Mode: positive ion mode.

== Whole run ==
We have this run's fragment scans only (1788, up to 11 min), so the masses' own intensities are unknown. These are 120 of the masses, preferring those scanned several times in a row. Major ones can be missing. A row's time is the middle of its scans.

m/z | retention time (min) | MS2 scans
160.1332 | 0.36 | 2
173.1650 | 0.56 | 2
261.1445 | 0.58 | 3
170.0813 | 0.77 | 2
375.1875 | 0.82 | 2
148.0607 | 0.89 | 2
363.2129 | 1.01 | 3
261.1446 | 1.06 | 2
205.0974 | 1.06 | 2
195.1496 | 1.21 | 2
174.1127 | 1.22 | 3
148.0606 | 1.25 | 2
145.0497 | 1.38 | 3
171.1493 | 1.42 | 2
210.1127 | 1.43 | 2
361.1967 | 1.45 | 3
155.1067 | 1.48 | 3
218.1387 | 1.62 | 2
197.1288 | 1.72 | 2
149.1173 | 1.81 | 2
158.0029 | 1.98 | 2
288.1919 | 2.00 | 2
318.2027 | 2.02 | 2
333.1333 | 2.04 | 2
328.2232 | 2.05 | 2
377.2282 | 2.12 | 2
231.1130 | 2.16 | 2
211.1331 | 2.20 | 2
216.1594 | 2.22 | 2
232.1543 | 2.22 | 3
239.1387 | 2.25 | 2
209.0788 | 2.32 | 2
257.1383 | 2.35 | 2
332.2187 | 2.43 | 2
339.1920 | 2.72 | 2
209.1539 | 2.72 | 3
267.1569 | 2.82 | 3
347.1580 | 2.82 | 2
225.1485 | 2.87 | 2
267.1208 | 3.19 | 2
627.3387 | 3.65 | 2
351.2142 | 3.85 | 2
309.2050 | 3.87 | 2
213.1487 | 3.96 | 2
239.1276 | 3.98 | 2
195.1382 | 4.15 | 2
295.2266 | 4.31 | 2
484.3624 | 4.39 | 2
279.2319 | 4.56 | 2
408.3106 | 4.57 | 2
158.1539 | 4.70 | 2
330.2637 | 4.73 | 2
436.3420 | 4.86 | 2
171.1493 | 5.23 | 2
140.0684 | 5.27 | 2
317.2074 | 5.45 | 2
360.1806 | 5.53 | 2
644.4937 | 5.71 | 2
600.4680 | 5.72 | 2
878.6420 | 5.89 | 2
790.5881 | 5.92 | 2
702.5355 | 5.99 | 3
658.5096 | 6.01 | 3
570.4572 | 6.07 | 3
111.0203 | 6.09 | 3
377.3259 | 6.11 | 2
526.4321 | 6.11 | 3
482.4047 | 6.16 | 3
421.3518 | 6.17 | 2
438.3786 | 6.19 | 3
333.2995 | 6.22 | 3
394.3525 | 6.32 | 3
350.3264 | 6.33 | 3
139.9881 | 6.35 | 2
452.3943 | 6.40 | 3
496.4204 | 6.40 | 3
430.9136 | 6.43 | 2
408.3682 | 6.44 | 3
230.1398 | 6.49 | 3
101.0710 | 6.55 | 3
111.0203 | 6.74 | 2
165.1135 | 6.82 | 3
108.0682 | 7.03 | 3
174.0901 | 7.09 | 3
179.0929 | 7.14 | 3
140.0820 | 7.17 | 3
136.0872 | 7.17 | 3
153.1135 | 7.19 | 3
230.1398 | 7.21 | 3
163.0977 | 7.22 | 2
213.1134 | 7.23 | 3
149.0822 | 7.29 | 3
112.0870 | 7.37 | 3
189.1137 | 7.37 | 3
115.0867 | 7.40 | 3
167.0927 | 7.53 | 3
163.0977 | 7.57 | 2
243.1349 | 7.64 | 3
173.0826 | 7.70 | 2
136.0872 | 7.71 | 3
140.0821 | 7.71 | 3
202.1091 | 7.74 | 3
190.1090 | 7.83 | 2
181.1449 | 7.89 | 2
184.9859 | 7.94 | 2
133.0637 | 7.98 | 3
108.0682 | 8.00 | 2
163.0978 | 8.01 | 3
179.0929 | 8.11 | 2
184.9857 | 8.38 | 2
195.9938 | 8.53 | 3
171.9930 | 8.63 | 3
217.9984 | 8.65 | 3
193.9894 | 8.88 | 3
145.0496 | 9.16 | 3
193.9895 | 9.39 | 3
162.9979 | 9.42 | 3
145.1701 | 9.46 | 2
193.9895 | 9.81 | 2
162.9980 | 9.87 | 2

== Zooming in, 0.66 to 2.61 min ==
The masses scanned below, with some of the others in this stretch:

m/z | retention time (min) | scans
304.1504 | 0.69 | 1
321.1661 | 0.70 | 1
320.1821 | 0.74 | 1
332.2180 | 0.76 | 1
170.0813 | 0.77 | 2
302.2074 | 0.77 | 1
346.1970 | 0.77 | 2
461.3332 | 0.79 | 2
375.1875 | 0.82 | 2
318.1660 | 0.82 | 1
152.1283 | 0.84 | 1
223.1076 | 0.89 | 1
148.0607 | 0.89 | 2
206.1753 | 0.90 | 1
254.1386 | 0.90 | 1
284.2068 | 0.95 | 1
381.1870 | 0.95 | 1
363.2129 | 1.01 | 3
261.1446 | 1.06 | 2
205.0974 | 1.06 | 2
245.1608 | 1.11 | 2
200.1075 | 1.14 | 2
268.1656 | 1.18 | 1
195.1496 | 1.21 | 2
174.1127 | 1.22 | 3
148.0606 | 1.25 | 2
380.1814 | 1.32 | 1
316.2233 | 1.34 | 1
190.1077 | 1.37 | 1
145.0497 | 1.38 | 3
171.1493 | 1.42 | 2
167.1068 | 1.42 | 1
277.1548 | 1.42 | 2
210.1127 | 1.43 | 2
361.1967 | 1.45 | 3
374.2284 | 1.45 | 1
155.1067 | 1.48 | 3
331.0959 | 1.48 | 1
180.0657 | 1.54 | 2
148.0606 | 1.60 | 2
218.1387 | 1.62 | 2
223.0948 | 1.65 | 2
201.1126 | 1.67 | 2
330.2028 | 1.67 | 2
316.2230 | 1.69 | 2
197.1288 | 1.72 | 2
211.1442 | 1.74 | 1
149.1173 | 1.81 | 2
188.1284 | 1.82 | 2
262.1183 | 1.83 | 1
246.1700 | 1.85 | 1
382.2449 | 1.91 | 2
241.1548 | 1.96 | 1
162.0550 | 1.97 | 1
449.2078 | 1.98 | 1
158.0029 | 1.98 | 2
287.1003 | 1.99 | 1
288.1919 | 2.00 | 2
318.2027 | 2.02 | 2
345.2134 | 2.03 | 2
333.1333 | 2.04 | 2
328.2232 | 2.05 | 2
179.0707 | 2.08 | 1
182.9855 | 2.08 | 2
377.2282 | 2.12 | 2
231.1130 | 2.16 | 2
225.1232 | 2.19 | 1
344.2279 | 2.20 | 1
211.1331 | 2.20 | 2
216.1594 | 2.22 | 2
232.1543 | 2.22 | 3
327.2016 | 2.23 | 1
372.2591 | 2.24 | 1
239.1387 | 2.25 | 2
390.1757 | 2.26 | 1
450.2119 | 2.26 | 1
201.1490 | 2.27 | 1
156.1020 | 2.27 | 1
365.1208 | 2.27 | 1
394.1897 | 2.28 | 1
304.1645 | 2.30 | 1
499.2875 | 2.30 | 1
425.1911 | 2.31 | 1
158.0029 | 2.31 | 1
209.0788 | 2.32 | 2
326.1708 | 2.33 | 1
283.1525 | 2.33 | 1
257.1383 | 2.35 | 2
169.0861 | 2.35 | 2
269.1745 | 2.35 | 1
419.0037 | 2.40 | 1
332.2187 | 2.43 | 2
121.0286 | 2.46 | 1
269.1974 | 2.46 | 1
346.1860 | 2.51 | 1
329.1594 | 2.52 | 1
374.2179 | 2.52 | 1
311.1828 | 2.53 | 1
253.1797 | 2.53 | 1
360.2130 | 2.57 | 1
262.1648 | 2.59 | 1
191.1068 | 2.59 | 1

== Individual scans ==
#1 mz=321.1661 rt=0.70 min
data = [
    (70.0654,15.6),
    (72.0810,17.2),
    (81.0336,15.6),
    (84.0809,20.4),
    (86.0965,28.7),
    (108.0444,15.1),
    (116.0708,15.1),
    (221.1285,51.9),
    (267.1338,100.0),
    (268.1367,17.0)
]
Ion C13H25N2O7+, likely [M+H]+ of C13H24N2O7; structure open.
Peak assignments: m/z 70.0654 C4H8N+; m/z 72.0810 C4H10N+; m/z 81.0336 C5H5O+; m/z 84.0809 C5H10N+; m/z 86.0965 C5H12N+; m/z 108.0444 C6H6NO+; m/z 116.0708 C5H10NO2+; m/z 221.1285 C12H17N2O2+; m/z 267.1338 C13H19N2O4+

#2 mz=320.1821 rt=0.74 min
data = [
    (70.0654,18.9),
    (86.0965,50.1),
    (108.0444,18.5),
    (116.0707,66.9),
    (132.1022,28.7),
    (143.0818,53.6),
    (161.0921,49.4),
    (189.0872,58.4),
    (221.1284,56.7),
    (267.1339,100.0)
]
Ion C13H26N3O6+, likely [M+H]+ of C13H25N3O6; structure open. Likely class: Carboxylic acids and derivatives.
Chance of each structure for C13H25N3O6 [M+H]+: Ser-Thr-Ile, CCC(C)C(NC(=O)C(NC(=O)C(N)CO)C(C)O)C(=O)O: 0.08; Ser-Thr-Leu, CC(C)CC(NC(=O)C(NC(=O)C(N)CO)C(C)O)C(=O)O: 0.06; other: 0.86
Peak assignments: m/z 70.0654 C4H8N+; m/z 86.0965 C5H12N+; m/z 108.0444 C6H6NO+; m/z 116.0707 C5H10NO2+; m/z 132.1022 C6H14NO2+; m/z 143.0818 C6H11N2O2+; m/z 161.0921 C6H13N2O3+; m/z 189.0872 C7H13N2O4+; m/z 221.1284 C12H17N2O2+; m/z 267.1339 C13H19N2O4+

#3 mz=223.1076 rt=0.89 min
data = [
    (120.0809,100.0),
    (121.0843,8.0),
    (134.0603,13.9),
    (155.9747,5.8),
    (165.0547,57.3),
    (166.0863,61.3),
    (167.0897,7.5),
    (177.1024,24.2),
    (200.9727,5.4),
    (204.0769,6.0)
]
Level 3: C11H14N2O3 | [M+H]+ | Glycyl-L-phenylalanine or isomer | NCC(=O)NC(Cc1ccccc1)C(=O)O.
Peak assignments: m/z 120.0809 C8H10N+; m/z 134.0603 C8H8NO+; m/z 165.0547 C9H9O3+; m/z 166.0863 C9H12NO2+; m/z 177.1024 C10H13N2O+

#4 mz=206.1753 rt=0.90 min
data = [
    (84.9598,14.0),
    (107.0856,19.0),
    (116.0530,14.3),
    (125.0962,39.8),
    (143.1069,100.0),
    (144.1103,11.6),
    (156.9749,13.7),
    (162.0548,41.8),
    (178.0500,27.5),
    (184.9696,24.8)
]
Ion C10H24NO3+, likely [M+NH4]+ of C10H20O3; structure open.
Peak assignments: m/z 107.0856 C8H11+; m/z 125.0962 C8H13O+; m/z 143.1069 C8H15O2+

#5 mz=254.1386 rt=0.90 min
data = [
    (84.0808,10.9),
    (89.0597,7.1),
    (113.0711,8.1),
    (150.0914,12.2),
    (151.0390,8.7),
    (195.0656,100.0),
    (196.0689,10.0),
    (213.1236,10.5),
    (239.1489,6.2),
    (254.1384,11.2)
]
Ion C13H20NO4+, likely [M]+ of C13H20NO4; structure open.
Chance of each structure for C13H20NO4 [M]+: 2-(4-hydroxy-3-methoxybenzoyl)oxyethyl-trimethylazanium, COc1cc(C(=O)OCC[N+](C)(C)C)ccc1O (in silico): 0.20; other: 0.80
Peak assignments: m/z 84.0808 C5H10N+; m/z 89.0597 C4H9O2+; m/z 150.0914 C9H12NO+; m/z 151.0390 C8H7O3+; m/z 195.0656 C10H11O4+; m/z 254.1384 C13H20NO4+ (precursor)

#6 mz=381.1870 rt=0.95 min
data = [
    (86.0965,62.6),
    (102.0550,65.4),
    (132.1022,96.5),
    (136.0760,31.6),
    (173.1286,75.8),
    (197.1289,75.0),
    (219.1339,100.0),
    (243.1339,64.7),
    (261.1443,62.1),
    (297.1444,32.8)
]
Ion C15H29N2O9+, likely [M+H]+ of C15H28N2O9; structure open. Likely class: Carboxylic acids and derivatives.
Peak assignments: m/z 86.0965 C5H12N+; m/z 102.0550 C4H8NO2+; m/z 132.1022 C6H14NO2+; m/z 136.0760 C8H10NO+; m/z 173.1286 C8H17N2O2+; m/z 197.1289 C10H17N2O2+; m/z 219.1339 C9H19N2O4+; m/z 243.1339 C11H19N2O4+; m/z 261.1443 C11H21N2O5+; m/z 297.1444 C14H21N2O5+

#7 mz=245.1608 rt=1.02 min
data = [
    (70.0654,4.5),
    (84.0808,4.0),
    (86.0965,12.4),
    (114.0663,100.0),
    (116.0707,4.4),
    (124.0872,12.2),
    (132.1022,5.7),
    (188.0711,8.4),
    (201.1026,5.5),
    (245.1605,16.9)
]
Ion C10H21N4O3+, likely [M+H]+ of C10H20N4O3; structure open.
Chance of each structure for C10H20N4O3 [M+H]+: CCC(C)C(NC(=O)CN(C)C(=N)N)C(=O)O: 0.06; CC(C)CC(NC(=O)CN(C)C(=N)N)C(=O)O: 0.06; other: 0.88
Peak assignments: m/z 70.0654 C4H8N+; m/z 84.0808 C5H10N+; m/z 86.0965 C5H12N+; m/z 114.0663 C4H8N3O+; m/z 124.0872 C6H10N3+; m/z 132.1022 C6H14NO2+; m/z 245.1605 C10H21N4O3+ (precursor)

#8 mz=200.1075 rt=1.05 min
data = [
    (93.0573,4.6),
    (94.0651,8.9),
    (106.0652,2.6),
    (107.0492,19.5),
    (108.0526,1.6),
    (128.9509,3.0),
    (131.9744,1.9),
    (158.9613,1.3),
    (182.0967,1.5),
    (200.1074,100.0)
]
Ion C13H14NO+, likely [M+H]+ of C13H13NO; structure open. This scan alone may not settle the call.
Peak assignments: m/z 93.0573 C6H7N+•; m/z 94.0651 C6H8N+; m/z 106.0652 C7H8N+; m/z 107.0492 C7H7O+; m/z 182.0967 C13H12N+; m/z 200.1074 C13H14NO+ (precursor)

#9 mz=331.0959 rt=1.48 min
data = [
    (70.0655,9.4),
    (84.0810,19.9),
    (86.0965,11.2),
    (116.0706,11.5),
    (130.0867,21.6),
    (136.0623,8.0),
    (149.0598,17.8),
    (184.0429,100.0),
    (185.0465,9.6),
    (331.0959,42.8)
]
Ion formula C13H19N2O6S+; adduct and structure open. Likely class: Carboxylic acids and derivatives.
Peak assignments: m/z 70.0655 C4H8N+; m/z 84.0810 C5H10N+; m/z 86.0965 C5H12N+; m/z 116.0706 C5H10NO2+; m/z 130.0867 C6H12NO2+; m/z 149.0598 C9H9O2+; m/z 184.0429 C8H10NO2S+; m/z 331.0959 C13H19N2O6S+ (precursor)

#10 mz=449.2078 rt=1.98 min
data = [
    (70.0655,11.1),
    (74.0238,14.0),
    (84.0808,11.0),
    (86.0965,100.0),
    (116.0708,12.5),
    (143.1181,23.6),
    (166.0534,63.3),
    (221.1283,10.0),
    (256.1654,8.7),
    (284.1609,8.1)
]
Ion C18H33N4O7S+, likely [M+H]+ of C18H32N4O7S; structure open. Likely class: Polypeptides.
Chance of each structure for C18H32N4O7S [M+H]+: CC(=O)NC(C)C(=O)NCC(=O)NC(CC(C)C)C(=O)NC(CCS(C)=O)C(=O)O (in silico): 0.06; CCC(C)C(NC(=O)CNC(=O)C(C)NC(C)=O)C(=O)NC(CCS(C)=O)C(=O)O (in silico): 0.04; other: 0.90
Peak assignments: m/z 70.0655 C4H8N+; m/z 74.0238 C2H4NO2+; m/z 84.0808 C5H10N+; m/z 86.0965 C5H12N+; m/z 116.0708 C5H10NO2+; m/z 143.1181 C7H15N2O+; m/z 166.0534 C5H12NO3S+; m/z 221.1283 C12H17N2O2+; m/z 256.1654 C12H22N3O3+; m/z 284.1609 C13H22N3O4+

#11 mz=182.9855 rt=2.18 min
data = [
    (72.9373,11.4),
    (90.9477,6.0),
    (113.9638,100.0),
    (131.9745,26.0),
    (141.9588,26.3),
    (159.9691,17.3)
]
Reads as inorganic or metal-containing ion.

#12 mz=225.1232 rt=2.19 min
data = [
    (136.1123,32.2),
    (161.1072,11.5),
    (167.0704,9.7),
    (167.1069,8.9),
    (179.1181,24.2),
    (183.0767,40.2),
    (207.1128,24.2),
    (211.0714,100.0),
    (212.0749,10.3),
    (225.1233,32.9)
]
Ion C11H17N2O3+, likely [M+H]+ of C11H16N2O3; structure open.
Peak assignments: m/z 136.1123 C9H14N+; m/z 161.1072 C10H13N2+; m/z 167.0704 C9H11O3+; m/z 167.1069 C10H15O2+; m/z 179.1181 C10H15N2O+; m/z 183.0767 C8H11N2O3+; m/z 207.1128 C11H15N2O2+; m/z 225.1233 C11H17N2O3+ (precursor)

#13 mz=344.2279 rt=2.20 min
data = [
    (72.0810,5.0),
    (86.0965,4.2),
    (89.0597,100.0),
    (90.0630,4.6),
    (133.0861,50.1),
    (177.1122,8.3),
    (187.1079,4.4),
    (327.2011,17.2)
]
heptaethylene glycol, OCCOCCOCCOCCOCCOCCOCCO; C14H30O8, [M+NH4]+. No standard was run. Likely class: Organooxygen compounds.
Chance of each structure for C14H30O8 [M+NH4]+: heptaethylene glycol, OCCOCCOCCOCCOCCOCCOCCO: 0.95; other: 0.05
Peak assignments: m/z 89.0597 C4H9O2+; m/z 133.0861 C6H13O3+; m/z 177.1122 C8H17O4+; m/z 327.2011 C14H31O8+

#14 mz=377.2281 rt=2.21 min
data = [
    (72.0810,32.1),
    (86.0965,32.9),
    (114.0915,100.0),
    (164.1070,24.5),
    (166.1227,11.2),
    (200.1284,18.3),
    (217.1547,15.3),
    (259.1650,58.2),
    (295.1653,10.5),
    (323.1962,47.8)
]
Ion C17H33N2O7+, likely [M+H]+ of C17H32N2O7; structure open. This scan alone may not settle the call.
Peak assignments: m/z 72.0810 C4H10N+; m/z 86.0965 C5H12N+; m/z 114.0915 C6H12NO+; m/z 164.1070 C10H14NO+; m/z 166.1227 C10H16NO+; m/z 200.1284 C10H18NO3+; m/z 217.1547 C10H21N2O3+; m/z 259.1650 C12H23N2O4+; m/z 295.1653 C15H23N2O4+; m/z 323.1962 C17H27N2O4+

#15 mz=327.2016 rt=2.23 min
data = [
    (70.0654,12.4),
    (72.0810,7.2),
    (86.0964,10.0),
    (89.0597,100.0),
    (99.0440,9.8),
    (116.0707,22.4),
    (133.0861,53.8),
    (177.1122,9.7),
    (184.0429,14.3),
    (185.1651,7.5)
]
Appears at about the same time as scan 13, and together they fit one molecule, C14H30O8, as [M+NH4]+ there and [M+H]+ here. Without that clue: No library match. No confident formula. Low-mass fragments fit 133.0861 C6H13O3+, 116.0707 C5H10NO2+, 99.0440 C5H7O2+, 89.0597 C4H9O2+, 86.0964 C5H12N+, 72.0810 C4H10N+, 70.0654 C4H8N+. Commonly read as 133.0861 (polyethylene glycol unit), 89.0597 (polyethylene glycol unit), though other structures fit.

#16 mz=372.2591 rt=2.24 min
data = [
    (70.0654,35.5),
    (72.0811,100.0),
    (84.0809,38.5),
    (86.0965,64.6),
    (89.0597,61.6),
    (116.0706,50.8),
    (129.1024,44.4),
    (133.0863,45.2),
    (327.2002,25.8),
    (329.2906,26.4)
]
Ion formula C16H38NO8+; adduct and structure open. Likely class: Organooxygen compounds. This scan alone may not settle the call.
Peak assignments: m/z 89.0597 C4H9O2+; m/z 133.0863 C6H13O3+; m/z 327.2002 C14H31O8+

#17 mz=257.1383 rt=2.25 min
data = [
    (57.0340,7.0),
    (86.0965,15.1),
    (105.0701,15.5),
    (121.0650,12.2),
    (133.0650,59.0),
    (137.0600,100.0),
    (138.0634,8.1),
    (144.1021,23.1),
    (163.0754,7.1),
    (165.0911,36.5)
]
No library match. No confident formula. Low-mass fragments fit 121.0650 C8H9O+, 105.0701 C8H9+, 86.0965 C5H12N+, 57.0340 C3H5O+. Commonly read as 86.0965 (leucine or isoleucine immonium), though other structures fit.

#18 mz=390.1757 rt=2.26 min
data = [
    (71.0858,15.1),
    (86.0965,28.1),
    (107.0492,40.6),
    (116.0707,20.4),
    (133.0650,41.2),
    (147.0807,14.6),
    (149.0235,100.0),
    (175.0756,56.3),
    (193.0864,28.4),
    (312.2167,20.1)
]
Ion formula C17H28NO9+; adduct and structure open. Likely class: Fatty Acyls.
Peak assignments: m/z 71.0858 C5H11+; m/z 107.0492 C7H7O+; m/z 133.0650 C9H9O+; m/z 147.0807 C10H11O+; m/z 149.0235 C8H5O3+; m/z 175.0756 C11H11O2+; m/z 193.0864 C11H13O3+

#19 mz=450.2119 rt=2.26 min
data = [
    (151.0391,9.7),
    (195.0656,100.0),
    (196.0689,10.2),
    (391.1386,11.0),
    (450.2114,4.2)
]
Ion C23H32NO8+, likely [M]+ of C23H32NO8; structure open. Likely class: Benzene and substituted derivatives.
Chance of each structure for C23H32NO8 [M]+: COc1cc(C(O)C(CO)Oc2ccc(C(=O)OCC[N+](C)(C)C)cc2OC)ccc1O (in silico): 0.20; other: 0.80
Peak assignments: m/z 151.0391 C8H7O3+; m/z 195.0656 C10H11O4+; m/z 391.1386 C20H23O8+; m/z 450.2114 C23H32NO8+ (precursor)

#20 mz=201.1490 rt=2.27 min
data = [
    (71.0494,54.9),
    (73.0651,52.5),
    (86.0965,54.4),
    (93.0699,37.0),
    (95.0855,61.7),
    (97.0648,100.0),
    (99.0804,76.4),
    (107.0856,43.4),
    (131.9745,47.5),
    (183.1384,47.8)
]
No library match. No confident formula. Precursor loses H2O to 183.1384. Low-mass fragments fit 99.0804 C6H11O+, 97.0648 C6H9O+, 95.0855 C7H11+, 73.0651 C4H9O+, 71.0494 C4H7O+.

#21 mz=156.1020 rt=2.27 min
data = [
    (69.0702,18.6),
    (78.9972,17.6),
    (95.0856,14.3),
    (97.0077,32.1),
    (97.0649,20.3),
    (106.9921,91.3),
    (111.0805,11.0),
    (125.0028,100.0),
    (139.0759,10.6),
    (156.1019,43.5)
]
Ion formula C8H14NO2+; adduct and structure open. Much of the strong signal is not assigned to this ion.

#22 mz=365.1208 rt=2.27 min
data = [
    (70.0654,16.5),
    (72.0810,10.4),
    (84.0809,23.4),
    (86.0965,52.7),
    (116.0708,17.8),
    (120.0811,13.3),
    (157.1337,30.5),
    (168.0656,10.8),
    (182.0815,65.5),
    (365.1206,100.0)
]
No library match. Candidate ion formulas, none certain: C14H17N6O6+, score 0.33. Low-mass fragments fit 168.0656 C8H10NO3+, 157.1337 C8H17N2O+, 120.0811 C8H10N+, 116.0708 C5H10NO2+, 86.0965 C5H12N+, 84.0809 C5H10N+, 72.0810 C4H10N+, 70.0654 C4H8N+. Commonly read as 120.0811 (phenylalanine immonium), 86.0965 (leucine or isoleucine immonium), 84.0809 (lysine or pipecolate immonium), though other structures fit.

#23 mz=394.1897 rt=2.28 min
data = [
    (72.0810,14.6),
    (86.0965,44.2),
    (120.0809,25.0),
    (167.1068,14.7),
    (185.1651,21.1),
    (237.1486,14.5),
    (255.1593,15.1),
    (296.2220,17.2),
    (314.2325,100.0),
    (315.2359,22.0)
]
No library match. Candidate ion formulas, none certain: C17H32NO7S+, score 0.18. Precursor loses SO3 to 314.2325. Low-mass fragments fit 120.0809 C8H10N+, 86.0965 C5H12N+, 72.0810 C4H10N+. Commonly read as 120.0809 (phenylalanine immonium), 86.0965 (leucine or isoleucine immonium), though other structures fit.

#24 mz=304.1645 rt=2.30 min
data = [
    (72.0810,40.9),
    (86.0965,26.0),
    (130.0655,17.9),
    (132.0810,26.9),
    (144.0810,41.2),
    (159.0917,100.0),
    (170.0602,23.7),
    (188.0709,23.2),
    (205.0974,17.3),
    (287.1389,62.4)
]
[M+H]+ of C16H21N3O3; probably tryptophylvaline, CC(C)C(NC(=O)C(N)Cc1c[nH]c2ccccc12)C(=O)O or a near isomer. Likely class: Carboxylic acids and derivatives.
Peak assignments: m/z 72.0810 C4H10N+; m/z 86.0965 C5H12N+; m/z 130.0655 C9H8N+; m/z 132.0810 C9H10N+; m/z 144.0810 C10H10N+; m/z 159.0917 C10H11N2+; m/z 170.0602 C11H8NO+; m/z 188.0709 C11H10NO2+; m/z 205.0974 C11H13N2O2+; m/z 287.1389 C16H19N2O3+

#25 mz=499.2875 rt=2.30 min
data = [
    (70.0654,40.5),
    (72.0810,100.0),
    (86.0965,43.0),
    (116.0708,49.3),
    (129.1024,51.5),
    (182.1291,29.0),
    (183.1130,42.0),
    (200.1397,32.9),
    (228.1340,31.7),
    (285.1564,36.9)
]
Ion C22H39N6O7+, likely [M+H]+ of C22H38N6O7; structure open. Likely class: Polypeptides.
Chance of each structure for C22H38N6O7 [M+H]+: CC(C)C(NC(=O)C(N)CCC(N)=O)C(=O)NCC(=O)NC(C(=O)N1CCCC1C(=O)O)C(C)C (in silico): 0.12; other: 0.88
Peak assignments: m/z 70.0654 C4H8N+; m/z 72.0810 C4H10N+; m/z 86.0965 C5H12N+; m/z 116.0708 C5H10NO2+; m/z 129.1024 C6H13N2O+; m/z 182.1291 C9H16N3O+; m/z 183.1130 C9H15N2O2+; m/z 200.1397 C9H18N3O2+; m/z 228.1340 C10H18N3O3+; m/z 285.1564 C12H21N4O4+

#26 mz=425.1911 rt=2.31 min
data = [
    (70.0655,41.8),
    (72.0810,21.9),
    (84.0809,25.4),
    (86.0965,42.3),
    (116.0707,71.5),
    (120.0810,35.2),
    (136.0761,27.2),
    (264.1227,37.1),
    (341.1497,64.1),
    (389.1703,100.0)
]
Ion C20H29N2O8+, likely [M+H]+ of C20H28N2O8; structure open. Likely class: Carboxylic acids and derivatives.
Chance of each structure for C20H28N2O8 [M+H]+: O=C(CNC(Cc1ccccc1)C(=O)N1CCCC1C(=O)O)C(O)C(O)C(O)CO (in silico): 0.12; O=C(O)C1CCCN1C(=O)C(Cc1ccccc1)NCC1(O)OC(CO)C(O)C1O (in silico): 0.04; other: 0.84
Peak assignments: m/z 70.0655 C4H8N+; m/z 72.0810 C4H10N+; m/z 84.0809 C5H10N+; m/z 86.0965 C5H12N+; m/z 116.0707 C5H10NO2+; m/z 120.0810 C8H10N+; m/z 136.0761 C8H10NO+; m/z 264.1227 C14H18NO4+; m/z 341.1497 C19H21N2O4+; m/z 389.1703 C20H25N2O6+

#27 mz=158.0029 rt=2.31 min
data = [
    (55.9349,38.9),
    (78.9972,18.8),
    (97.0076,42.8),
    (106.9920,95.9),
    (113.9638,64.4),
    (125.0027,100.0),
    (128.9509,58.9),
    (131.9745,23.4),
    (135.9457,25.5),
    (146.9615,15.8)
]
Reads as iron adduct ion (FeC5H10O2+).

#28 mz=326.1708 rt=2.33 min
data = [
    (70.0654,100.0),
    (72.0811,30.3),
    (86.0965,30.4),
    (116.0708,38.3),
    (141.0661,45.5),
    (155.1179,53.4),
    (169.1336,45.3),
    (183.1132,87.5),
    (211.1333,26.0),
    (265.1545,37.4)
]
Tentative composition C15H24N3O5+.
Peak assignments: m/z 70.0654 C4H8N+; m/z 72.0811 C4H10N+; m/z 86.0965 C5H12N+; m/z 116.0708 C5H10NO2+; m/z 141.0661 C6H9N2O2+; m/z 155.1179 C8H15N2O+; m/z 169.1336 C9H17N2O+; m/z 183.1132 C9H15N2O2+; m/z 211.1333 C12H19O3+; m/z 265.1545 C14H21N2O3+

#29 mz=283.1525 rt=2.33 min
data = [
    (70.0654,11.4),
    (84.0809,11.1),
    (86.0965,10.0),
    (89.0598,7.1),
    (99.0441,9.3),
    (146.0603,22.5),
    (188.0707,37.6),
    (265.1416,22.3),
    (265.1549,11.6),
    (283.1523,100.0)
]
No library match. No confident formula. Precursor loses H2O to 265.1416. Low-mass fragments fit 99.0441 C5H7O2+, 89.0598 C4H9O2+, 86.0965 C5H12N+, 84.0809 C5H10N+, 70.0654 C4H8N+. Commonly read as 89.0598 (polyethylene glycol unit), 86.0965 (leucine or isoleucine immonium), 84.0809 (lysine or pipecolate immonium), though other structures fit.

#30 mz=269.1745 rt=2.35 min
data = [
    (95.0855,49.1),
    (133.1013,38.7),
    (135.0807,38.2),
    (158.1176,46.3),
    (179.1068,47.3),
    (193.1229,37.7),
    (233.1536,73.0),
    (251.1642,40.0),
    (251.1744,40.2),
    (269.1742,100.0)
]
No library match. No confident formula. Precursor loses H2O to 251.1642, 2 H2O to 233.1536. Low-mass fragments fit 135.0807 C9H11O+, 133.1013 C10H13+, 95.0855 C7H11+.

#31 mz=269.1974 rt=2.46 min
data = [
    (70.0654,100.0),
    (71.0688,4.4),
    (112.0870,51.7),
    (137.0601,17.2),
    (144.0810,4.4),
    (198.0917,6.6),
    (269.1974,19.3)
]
Tentative composition C13H25N4O2+.
Peak assignments: m/z 70.0654 C4H8N+; m/z 112.0870 C5H10N3+; m/z 137.0601 C8H9O2+; m/z 144.0810 C10H10N+; m/z 269.1974 C13H25N4O2+ (precursor)

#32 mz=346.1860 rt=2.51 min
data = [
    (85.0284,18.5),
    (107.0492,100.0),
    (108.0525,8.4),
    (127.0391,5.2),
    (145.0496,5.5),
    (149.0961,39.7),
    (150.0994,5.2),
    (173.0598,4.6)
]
[M+NH4]+ of C16H24O7; probably Rhododendrin, CC(CCc1ccc(O)cc1)OC1OC(CO)C(O)C(O)C1O or a near isomer.
Peak assignments: m/z 85.0284 C4H5O2+; m/z 107.0492 C7H7O+; m/z 127.0391 C6H7O3+; m/z 145.0496 C6H9O4+; m/z 149.0961 C10H13O+; m/z 173.0598 C11H9O2+

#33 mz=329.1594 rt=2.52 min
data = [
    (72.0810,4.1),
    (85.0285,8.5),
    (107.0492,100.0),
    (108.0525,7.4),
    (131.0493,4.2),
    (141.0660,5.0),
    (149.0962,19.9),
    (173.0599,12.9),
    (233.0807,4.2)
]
Appears at about the same time as scan 32, and together they fit one molecule, C16H24O7, as [M+NH4]+ there and [M+H]+ here. That would make the ion C16H25O7+.
Chance of each structure for C16H24O7 [M+H]+: Rhododendrin, CC(CCc1ccc(O)cc1)OC1OC(CO)C(O)C(O)C1O: 0.47; CC(O)CCc1ccc(OC2OC(CO)C(O)C(O)C2O)cc1: 0.10; other: 0.43
Peak assignments: m/z 85.0285 C4H5O2+; m/z 107.0492 C7H7O+; m/z 131.0493 C9H7O+; m/z 149.0962 C10H13O+; m/z 173.0599 C11H9O2+; m/z 233.0807 C13H13O4+

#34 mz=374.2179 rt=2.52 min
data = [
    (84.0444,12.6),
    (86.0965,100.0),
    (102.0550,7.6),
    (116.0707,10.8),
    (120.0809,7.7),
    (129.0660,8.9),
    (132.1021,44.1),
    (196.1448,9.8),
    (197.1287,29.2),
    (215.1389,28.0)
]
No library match. No confident formula. Low-mass fragments fit 132.1021 C6H14NO2+, 129.0660 C5H9N2O2+, 120.0809 C8H10N+, 116.0707 C5H10NO2+, 102.0550 C4H8NO2+, 86.0965 C5H12N+, 84.0444 C4H6NO+. Commonly read as 86.0965 (leucine or isoleucine immonium), though other structures fit.

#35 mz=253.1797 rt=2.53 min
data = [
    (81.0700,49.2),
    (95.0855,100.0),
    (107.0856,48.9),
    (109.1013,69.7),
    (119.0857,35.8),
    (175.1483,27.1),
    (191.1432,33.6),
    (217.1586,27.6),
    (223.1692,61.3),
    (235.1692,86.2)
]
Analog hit: 5-hydroxyculmorin | CC1(C)C(O)CCC2(C)C3C(O)CC2(C)C(O)C31 | [M+H-H2O]+ | delta +15.9949 | +O. Ion formula C15H25O3+. The link is tentative.
Peak assignments: m/z 81.0700 C6H9+; m/z 95.0855 C7H11+; m/z 107.0856 C8H11+; m/z 109.1013 C8H13+; m/z 119.0857 C9H11+; m/z 175.1483 C13H19+; m/z 191.1432 C13H19O+; m/z 217.1586 C15H21O+; m/z 235.1692 C15H23O2+

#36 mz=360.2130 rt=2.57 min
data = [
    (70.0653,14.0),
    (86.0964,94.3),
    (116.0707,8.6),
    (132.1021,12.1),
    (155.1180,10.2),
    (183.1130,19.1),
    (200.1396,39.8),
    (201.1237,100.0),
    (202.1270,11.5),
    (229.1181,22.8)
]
Ion C16H30N3O6+, likely [M+H]+ of C16H29N3O6; structure open.
Peak assignments: m/z 70.0653 C4H8N+; m/z 86.0964 C5H12N+; m/z 116.0707 C5H10NO2+; m/z 132.1021 C6H14NO2+; m/z 155.1180 C8H15N2O+; m/z 183.1130 C9H15N2O2+; m/z 200.1396 C9H18N3O2+; m/z 201.1237 C9H17N2O3+; m/z 229.1181 C10H17N2O4+

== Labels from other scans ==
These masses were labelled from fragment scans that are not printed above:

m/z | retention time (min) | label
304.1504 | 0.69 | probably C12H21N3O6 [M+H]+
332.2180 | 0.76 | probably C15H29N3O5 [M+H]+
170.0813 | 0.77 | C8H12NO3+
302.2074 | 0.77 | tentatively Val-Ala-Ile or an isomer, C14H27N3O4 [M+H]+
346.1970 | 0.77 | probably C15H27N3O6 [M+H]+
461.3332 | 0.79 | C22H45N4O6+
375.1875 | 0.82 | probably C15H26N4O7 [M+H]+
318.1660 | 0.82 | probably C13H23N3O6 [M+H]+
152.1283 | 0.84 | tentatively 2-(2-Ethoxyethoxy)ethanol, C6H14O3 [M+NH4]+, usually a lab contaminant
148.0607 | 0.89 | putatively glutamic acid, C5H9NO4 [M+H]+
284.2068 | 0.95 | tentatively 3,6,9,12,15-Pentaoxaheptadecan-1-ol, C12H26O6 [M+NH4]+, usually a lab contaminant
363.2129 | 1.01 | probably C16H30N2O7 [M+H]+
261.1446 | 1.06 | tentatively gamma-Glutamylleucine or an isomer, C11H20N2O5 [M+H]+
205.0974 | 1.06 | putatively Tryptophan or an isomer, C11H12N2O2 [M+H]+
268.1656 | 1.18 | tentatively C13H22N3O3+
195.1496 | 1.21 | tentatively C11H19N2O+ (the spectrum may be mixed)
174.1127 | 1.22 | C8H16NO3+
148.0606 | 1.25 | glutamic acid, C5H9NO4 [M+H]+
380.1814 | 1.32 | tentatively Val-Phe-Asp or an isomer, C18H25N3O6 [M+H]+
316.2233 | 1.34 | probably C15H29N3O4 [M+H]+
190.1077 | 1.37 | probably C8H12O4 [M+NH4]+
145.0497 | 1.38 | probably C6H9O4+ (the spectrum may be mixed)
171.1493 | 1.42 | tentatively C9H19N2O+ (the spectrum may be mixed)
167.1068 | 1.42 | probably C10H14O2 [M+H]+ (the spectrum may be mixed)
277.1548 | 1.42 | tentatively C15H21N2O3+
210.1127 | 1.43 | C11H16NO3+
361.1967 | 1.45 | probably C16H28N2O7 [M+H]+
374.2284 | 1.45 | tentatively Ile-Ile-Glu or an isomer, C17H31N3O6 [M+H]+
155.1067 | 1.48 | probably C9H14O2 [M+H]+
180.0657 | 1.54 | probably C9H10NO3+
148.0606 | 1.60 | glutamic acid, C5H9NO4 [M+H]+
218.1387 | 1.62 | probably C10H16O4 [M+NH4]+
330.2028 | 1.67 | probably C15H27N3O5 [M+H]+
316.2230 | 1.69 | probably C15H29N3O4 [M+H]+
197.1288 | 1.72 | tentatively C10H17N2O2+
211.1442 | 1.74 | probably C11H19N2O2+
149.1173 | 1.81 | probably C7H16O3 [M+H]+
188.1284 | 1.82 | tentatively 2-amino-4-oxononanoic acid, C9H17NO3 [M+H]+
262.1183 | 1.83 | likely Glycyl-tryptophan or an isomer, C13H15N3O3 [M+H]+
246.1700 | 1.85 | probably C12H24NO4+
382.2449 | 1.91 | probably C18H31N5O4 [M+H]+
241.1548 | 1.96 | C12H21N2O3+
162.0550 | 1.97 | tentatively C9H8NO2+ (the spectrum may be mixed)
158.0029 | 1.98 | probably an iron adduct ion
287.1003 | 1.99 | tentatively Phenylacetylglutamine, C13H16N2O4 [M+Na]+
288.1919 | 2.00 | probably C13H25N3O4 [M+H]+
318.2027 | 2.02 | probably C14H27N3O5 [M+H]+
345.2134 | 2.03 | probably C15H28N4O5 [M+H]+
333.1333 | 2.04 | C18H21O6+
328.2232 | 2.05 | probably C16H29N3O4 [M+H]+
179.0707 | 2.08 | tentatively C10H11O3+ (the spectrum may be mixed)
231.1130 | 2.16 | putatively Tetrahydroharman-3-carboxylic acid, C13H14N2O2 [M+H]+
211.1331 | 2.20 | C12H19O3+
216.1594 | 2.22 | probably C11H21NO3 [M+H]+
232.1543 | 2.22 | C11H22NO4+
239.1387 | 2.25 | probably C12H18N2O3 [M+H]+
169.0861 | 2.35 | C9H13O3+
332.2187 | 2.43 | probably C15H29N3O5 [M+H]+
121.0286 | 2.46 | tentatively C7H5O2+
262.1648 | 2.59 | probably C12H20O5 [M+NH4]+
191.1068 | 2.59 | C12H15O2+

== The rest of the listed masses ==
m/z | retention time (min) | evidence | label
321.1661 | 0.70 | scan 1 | probably C13H24N2O7 [M+H]+
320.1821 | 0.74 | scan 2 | probably C13H25N3O6 [M+H]+
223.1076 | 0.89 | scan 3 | tentatively Glycyl-L-phenylalanine or an isomer, C11H14N2O3 [M+H]+
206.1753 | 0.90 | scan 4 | probably C10H20O3 [M+NH4]+
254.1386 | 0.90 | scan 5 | probably C13H20NO4 [M]+
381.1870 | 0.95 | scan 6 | probably C15H28N2O9 [M+H]+
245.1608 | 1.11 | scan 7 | probably C10H20N4O3 [M+H]+
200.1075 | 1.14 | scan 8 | probably C13H13NO [M+H]+
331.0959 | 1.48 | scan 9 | C13H19N2O6S+
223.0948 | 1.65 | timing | probably [M+Na]+ of the molecule that gives 218.1387 (C10H16O4)
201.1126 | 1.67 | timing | probably [M+H]+ of the molecule that gives 218.1387 (C10H16O4)
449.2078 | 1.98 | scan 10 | probably C18H32N4O7S [M+H]+
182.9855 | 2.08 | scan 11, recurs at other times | probably an inorganic or metal-containing ion (perhaps background, or a peak's tail)
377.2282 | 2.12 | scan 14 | probably C17H32N2O7 [M+H]+
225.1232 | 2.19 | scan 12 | probably C11H16N2O3 [M+H]+
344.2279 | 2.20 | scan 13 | heptaethylene glycol, C14H30O8 [M+NH4]+, usually a lab contaminant
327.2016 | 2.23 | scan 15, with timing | probably [M+H]+ of the molecule that gives 344.2279 (heptaethylene glycol), usually a lab contaminant
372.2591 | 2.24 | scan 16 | probably C16H38NO8+
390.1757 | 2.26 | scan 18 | C17H28NO9+
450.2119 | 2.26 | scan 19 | probably C23H32NO8 [M]+
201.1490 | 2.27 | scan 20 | unknown
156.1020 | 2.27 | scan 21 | probably C8H14NO2+ (the spectrum may be mixed)
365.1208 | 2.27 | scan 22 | unknown
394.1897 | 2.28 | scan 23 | unknown
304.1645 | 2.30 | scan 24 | likely tryptophylvaline or an isomer, C16H21N3O3 [M+H]+
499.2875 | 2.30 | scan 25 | probably C22H38N6O7 [M+H]+
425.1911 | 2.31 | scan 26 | probably C20H28N2O8 [M+H]+
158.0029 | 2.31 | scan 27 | probably an iron adduct ion
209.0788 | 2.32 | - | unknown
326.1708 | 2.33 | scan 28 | tentatively C15H24N3O5+
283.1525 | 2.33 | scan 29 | unknown
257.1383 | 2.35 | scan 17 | unknown
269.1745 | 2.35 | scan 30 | unknown
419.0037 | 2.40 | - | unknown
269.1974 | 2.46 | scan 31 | tentatively C13H25N4O2+
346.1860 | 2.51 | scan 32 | likely Rhododendrin or an isomer, C16H24O7 [M+NH4]+
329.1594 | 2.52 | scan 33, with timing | probably [M+H]+ of the molecule that gives 346.1860 (likely Rhododendrin or an isomer)
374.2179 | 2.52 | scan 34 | unknown
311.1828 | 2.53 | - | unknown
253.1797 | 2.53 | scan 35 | C15H25O3+
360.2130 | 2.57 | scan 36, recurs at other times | probably C16H29N3O6 [M+H]+ (perhaps background, or a peak's tail)

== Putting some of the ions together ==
- At 1.62 min, 3 masses probably come from one molecule, C10H16O4: 218.1387 [M+NH4]+, 201.1126 [M+H]+ and 223.0948 [M+Na]+.
- At 2.20 min, 2 masses probably come from one molecule, heptaethylene glycol (C14H30O8), usually a lab contaminant: 344.2279 [M+NH4]+ and 327.2016 [M+H]+.
- At 2.51 min, 2 masses probably come from one molecule, likely Rhododendrin or an isomer (C16H24O7): 346.1860 [M+NH4]+ and 329.1594 [M+H]+.